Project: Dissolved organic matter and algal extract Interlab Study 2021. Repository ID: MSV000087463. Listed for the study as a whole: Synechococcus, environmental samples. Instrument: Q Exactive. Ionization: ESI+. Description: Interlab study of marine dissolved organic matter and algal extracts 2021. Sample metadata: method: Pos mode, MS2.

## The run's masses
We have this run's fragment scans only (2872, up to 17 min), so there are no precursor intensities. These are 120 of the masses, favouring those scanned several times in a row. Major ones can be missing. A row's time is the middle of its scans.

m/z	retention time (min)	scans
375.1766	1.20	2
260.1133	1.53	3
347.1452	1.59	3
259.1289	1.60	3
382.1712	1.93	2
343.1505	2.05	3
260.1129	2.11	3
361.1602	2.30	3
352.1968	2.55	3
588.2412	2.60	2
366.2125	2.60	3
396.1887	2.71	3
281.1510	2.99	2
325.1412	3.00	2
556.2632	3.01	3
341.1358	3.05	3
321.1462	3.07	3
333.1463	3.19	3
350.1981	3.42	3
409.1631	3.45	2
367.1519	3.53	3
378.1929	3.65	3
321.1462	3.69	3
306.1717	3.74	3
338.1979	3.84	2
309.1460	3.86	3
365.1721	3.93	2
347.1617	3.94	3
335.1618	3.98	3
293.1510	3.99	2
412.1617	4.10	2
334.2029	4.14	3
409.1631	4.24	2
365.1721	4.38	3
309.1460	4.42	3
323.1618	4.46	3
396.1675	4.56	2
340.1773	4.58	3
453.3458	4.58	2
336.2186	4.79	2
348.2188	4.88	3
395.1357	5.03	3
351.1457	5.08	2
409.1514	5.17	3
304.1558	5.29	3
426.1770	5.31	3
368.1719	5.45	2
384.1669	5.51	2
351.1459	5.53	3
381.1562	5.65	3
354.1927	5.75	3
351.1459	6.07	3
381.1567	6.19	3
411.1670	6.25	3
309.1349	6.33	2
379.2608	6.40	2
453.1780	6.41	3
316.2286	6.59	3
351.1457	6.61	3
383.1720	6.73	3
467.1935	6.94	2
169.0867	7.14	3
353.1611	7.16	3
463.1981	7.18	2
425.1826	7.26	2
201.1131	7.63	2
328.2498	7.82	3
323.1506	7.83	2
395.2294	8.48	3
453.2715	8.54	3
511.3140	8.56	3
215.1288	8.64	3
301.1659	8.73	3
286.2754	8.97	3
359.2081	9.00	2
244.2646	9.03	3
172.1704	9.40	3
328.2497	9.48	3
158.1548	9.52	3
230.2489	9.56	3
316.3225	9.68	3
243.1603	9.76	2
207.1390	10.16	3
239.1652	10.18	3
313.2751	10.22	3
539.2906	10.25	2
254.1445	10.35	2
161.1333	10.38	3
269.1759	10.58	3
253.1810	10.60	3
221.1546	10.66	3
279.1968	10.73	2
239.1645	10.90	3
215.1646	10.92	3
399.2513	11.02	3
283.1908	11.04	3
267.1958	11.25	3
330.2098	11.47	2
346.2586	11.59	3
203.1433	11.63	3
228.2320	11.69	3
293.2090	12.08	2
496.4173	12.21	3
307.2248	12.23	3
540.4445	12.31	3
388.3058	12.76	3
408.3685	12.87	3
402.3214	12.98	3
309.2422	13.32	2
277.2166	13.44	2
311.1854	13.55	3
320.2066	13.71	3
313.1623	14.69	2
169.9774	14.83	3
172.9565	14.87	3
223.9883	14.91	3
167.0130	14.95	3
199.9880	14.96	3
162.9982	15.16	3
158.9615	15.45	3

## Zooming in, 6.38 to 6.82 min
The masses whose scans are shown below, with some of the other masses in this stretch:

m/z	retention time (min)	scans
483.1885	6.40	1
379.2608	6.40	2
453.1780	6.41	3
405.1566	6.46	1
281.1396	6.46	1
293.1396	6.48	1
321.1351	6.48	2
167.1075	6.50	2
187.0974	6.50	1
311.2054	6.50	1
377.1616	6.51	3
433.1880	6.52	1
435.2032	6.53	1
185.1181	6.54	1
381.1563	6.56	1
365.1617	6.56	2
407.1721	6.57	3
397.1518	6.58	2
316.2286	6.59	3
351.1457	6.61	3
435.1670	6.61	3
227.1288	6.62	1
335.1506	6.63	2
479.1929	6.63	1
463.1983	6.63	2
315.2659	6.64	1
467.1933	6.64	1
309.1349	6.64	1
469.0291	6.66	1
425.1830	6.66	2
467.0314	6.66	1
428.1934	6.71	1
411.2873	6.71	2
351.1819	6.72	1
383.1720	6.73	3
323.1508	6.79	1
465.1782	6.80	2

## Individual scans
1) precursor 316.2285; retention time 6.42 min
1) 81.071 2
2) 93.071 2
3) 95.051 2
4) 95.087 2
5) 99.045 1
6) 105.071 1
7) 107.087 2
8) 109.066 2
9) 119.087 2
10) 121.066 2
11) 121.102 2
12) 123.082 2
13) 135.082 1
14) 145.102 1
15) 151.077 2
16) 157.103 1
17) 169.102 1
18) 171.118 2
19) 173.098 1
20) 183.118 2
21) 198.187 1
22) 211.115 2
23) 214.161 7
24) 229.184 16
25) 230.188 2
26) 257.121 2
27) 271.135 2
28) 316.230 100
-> Assigned ions: 214.161 C15H20N+, 107.087 C8H11+, 95.051 C6H7O+. Ion formula C20H30NO2+; adduct and structure open.

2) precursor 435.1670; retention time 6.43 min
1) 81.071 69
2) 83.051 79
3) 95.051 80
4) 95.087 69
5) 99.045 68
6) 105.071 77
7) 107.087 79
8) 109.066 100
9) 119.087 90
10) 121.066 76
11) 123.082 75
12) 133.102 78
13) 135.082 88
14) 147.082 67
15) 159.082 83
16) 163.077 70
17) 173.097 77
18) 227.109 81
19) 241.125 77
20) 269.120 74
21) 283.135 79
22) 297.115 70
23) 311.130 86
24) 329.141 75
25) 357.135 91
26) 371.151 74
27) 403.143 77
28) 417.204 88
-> Fragment formulas: 357.135 C20H21O6+, 311.130 C19H19O4+, 119.087 C9H11+, 109.066 C7H9O+. Ion C22H27O9+, likely [M+H]+ of C22H26O9; structure open.

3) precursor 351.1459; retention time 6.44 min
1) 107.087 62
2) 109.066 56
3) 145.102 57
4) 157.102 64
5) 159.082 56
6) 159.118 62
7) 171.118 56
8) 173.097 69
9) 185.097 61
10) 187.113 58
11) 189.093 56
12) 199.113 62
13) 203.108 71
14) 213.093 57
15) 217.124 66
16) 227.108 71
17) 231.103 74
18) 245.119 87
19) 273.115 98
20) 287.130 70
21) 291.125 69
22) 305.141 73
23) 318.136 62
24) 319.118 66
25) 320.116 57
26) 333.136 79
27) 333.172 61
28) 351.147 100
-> Peaks explained: 333.136 C18H21O6+, 273.115 C16H17O4+, 245.119 C15H17O3+. Ion formula C18H23O7+; adduct and structure open.

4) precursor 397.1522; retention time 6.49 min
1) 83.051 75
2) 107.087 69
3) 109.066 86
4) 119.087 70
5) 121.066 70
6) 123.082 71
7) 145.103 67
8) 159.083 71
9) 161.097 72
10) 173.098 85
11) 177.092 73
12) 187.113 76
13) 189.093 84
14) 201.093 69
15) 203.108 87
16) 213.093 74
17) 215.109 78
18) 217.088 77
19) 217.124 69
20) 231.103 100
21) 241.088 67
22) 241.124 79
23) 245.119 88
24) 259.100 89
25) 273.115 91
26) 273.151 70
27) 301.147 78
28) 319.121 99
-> Precursor loses C6H12O6 to 217.088. Peaks explained: 319.121 C17H19O6+, 273.115 C16H17O4+, 231.103 C14H15O3+. Ion C19H25O9+, likely [M+H]+ of C19H24O9; structure open.

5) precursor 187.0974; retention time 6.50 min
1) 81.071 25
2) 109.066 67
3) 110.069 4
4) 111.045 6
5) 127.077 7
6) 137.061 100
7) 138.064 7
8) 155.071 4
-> Assigned ions: 137.061 C8H9O2+, 109.066 C7H9O+. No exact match. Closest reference: 2,6-Dimethoxy-4-methylphenol, COc1cc(C)cc(OC)c1O ([M+H]+ 169.0859), shifted by +18.0106 (+H2O). 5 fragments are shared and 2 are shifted. Ion formula C9H15O4+. Likely change: water added: a hydrated form, or a less dehydrated ion of the same compound. Treat the relationship as a lead only.

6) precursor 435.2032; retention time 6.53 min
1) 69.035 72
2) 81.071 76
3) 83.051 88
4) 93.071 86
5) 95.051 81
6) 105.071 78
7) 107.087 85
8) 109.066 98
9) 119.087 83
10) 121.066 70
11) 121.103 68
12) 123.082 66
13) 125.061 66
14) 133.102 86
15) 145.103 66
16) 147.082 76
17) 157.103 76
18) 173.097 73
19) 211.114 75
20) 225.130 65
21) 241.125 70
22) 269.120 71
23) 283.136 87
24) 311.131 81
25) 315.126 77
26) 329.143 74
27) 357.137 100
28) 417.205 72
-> Assigned product ions: 357.137 C20H21O6+, 283.136 C18H19O3+, 109.066 C7H9O+, 83.051 C5H7O+. Best ion formula, uncertain: C23H31O8+.

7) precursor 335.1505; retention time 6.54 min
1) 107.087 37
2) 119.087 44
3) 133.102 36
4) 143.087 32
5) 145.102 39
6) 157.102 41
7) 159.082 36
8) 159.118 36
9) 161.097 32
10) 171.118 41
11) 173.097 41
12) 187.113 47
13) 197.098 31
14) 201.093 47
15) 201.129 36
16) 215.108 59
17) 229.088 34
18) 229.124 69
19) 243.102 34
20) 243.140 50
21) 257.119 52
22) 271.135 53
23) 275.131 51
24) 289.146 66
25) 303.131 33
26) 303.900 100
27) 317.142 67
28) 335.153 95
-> Precursor loses H2O to 317.142, CH2O2 to 289.146, C2H4O2 to 275.131, CH2O2 + H2O to 271.135. Assigned product ions: 317.142 C18H21O5+, 229.124 C15H17O2+. Ion formula C18H23O6+; adduct and structure open.

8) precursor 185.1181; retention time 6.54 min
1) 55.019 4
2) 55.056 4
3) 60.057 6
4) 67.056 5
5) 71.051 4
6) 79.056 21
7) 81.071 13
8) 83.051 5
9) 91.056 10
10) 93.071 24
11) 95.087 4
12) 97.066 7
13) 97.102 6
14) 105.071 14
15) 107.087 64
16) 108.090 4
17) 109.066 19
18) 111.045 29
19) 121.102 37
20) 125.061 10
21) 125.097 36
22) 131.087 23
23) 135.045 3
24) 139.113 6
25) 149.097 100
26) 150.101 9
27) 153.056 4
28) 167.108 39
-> Fragment formulas: 149.097 C10H13O+, 107.087 C8H11+. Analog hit: 3-hydroxy-4-decenoic acid | CCCCCC=CC(O)CC(=O)O | [M+H-H2O]+ | delta +15.9949 | +O. 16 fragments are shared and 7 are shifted. Ion formula C10H17O3+. Treat the relationship as a lead only.

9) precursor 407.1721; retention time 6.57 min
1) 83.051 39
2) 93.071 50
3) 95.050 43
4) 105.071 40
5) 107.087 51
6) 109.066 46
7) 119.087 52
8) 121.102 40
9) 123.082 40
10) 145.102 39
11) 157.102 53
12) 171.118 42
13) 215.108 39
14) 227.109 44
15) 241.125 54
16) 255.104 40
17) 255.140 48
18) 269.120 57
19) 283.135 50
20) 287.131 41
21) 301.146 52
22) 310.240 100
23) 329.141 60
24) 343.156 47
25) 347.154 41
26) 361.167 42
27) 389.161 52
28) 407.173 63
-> Precursor loses CH2O2 to 361.167, CH2O2 + H2O to 343.156, C6H12O6 to 227.109. Ion C21H27O8+, likely [M+H]+ of C21H26O8; structure open.

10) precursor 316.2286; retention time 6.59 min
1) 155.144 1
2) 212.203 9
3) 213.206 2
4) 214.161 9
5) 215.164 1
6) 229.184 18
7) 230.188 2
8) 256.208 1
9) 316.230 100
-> Peaks explained: 214.161 C15H20N+, 212.203 C13H26NO+. Ion formula C20H30NO2+; adduct and structure open.

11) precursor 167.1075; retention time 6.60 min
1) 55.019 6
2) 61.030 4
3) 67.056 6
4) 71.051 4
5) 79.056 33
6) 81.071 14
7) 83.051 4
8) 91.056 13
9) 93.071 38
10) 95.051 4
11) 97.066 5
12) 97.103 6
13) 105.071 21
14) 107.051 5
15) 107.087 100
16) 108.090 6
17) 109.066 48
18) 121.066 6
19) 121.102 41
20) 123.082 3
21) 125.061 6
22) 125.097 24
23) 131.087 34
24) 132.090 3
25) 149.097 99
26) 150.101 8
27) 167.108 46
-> Peaks explained: 149.097 C10H13O+, 109.066 C7H9O+, 107.087 C8H11+. Ion formula C10H15O2+; adduct and structure open.

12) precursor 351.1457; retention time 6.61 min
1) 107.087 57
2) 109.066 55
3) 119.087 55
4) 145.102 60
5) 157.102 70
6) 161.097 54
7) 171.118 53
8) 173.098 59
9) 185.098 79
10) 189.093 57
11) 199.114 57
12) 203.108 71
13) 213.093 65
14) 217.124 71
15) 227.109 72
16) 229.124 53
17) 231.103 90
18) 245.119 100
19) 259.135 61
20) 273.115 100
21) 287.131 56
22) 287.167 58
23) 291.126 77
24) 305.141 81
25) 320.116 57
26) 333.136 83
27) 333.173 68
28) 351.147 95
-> Assigned product ions: 273.115 C16H17O4+, 245.119 C15H17O3+. Ion formula C18H23O7+; adduct and structure open.

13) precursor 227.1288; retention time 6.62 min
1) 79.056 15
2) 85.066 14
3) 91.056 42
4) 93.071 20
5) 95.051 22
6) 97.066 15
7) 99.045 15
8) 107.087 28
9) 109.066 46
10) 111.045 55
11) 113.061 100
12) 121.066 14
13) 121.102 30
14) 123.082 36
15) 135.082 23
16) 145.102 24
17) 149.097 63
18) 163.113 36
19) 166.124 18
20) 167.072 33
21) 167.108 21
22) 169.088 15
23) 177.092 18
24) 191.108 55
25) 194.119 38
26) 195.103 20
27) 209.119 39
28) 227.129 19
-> Assigned ions: 191.108 C12H15O2+, 149.097 C10H13O+, 113.061 C6H9O2+, 111.045 C6H7O2+, 109.066 C7H9O+, 91.056 C7H7+. Ion C12H19O4+, likely [M+H]+ of C12H18O4; structure open.

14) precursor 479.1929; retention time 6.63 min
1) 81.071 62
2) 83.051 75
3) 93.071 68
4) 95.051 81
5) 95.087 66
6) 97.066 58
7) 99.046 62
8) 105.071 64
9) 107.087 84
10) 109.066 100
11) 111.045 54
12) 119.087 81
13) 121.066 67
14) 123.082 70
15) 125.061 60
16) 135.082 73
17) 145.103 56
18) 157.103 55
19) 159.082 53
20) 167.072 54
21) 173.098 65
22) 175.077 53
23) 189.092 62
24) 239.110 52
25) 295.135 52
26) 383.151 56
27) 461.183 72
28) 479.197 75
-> Peaks explained: 119.087 C9H11+, 109.066 C7H9O+, 107.087 C8H11+, 95.051 C6H7O+. Ion C24H31O10+, likely [M+H]+ of C24H30O10; structure open.

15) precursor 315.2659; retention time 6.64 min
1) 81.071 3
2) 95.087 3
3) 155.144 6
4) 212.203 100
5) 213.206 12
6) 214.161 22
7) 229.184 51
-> Assigned product ions: 212.203 C13H26NO+, 155.144 C10H19O+. Ion formula C17H35N2O3+; adduct and structure open.
Chance of each structure for C17H34N2O3 [M+H]+: 2-[3-(decanoylamino)propyl-dimethylazaniumyl]acetate, CCCCCCCCCC(=O)NCCC[N+](C)(C)CC(=O)[O-], p=43% | none of these, p=57%

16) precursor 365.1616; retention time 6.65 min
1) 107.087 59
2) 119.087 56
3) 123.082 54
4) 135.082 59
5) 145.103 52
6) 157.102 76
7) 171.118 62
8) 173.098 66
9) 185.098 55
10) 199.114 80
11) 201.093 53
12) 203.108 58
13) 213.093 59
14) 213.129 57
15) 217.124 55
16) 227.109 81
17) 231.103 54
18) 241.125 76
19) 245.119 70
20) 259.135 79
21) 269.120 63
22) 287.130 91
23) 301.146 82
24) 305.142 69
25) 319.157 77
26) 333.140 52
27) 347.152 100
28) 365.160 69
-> Assigned product ions: 347.152 C19H23O6+, 287.130 C17H19O4+. Ion formula C19H25O7+; adduct and structure open.

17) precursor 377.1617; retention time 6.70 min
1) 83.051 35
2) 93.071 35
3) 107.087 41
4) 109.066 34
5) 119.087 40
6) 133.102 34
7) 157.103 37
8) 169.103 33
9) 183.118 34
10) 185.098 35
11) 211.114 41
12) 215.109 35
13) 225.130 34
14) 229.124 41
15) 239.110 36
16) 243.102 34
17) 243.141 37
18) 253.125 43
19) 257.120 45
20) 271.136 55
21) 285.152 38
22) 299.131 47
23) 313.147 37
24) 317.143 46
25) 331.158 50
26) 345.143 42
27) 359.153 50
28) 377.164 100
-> Peaks explained: 331.158 C19H23O5+, 271.136 C17H19O3+. Ion formula C20H25O7+; adduct and structure open.

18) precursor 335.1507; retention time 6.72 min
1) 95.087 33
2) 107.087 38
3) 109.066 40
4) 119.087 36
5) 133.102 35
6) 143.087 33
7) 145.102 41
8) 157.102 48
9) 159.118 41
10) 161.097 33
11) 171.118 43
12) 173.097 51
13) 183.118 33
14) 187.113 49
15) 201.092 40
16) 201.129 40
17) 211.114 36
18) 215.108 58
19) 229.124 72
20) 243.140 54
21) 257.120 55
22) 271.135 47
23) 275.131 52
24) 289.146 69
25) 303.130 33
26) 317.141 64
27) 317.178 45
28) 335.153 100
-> Assigned ions: 317.141 C18H21O5+, 289.146 C17H21O4+, 229.124 C15H17O2+. Ion formula C18H23O6+; adduct and structure open.

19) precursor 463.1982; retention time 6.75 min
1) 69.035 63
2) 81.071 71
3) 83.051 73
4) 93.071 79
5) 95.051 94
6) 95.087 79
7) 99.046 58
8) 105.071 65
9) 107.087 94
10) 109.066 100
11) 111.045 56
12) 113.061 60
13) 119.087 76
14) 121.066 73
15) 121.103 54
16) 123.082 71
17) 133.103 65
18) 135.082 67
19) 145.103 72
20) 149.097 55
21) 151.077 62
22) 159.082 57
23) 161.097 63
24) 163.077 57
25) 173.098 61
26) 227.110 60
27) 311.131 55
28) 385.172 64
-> Fragments: 109.066 C7H9O+, 95.051 C6H7O+. Ion formula C24H31O9+; adduct and structure open.

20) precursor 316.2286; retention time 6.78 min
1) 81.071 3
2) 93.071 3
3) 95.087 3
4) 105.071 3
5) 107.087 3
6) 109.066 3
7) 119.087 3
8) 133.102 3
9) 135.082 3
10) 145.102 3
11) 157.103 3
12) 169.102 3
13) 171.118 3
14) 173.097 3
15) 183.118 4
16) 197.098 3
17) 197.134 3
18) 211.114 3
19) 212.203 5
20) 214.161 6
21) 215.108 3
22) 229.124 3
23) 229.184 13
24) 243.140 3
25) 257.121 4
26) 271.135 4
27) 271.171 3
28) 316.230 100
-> Ion formula C20H30NO2+; adduct and structure open.

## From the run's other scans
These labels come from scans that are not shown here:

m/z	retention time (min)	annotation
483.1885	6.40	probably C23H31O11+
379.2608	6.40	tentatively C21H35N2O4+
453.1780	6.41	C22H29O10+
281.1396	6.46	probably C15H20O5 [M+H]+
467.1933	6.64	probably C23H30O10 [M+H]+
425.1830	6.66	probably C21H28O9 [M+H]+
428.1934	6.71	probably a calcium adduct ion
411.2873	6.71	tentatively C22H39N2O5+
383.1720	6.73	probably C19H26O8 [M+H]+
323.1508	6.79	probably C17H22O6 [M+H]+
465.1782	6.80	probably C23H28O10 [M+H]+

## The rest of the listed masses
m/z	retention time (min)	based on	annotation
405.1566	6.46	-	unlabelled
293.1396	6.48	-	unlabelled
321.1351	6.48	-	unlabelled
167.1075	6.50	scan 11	C10H15O2+
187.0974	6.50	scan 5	C9H15O4+
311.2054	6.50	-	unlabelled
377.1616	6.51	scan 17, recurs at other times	C20H25O7+ (perhaps background, or a peak's tail)
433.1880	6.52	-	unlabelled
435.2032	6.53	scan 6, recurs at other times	tentatively C23H31O8+ (perhaps background, or a peak's tail)
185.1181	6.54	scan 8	C10H17O3+
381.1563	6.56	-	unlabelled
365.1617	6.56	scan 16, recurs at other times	C19H25O7+ (perhaps background, or a peak's tail)
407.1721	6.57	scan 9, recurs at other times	probably C21H26O8 [M+H]+ (perhaps background, or a peak's tail)
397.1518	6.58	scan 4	probably C19H24O9 [M+H]+
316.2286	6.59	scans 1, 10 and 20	C20H30NO2+
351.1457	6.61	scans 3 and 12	C18H23O7+
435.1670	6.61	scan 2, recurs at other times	probably C22H26O9 [M+H]+ (perhaps background, or a peak's tail)
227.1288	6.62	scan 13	probably C12H18O4 [M+H]+
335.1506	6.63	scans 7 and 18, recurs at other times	C18H23O6+ (perhaps background, or a peak's tail)
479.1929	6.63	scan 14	probably C24H30O10 [M+H]+
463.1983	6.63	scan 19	C24H31O9+
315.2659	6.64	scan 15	C17H35N2O3+
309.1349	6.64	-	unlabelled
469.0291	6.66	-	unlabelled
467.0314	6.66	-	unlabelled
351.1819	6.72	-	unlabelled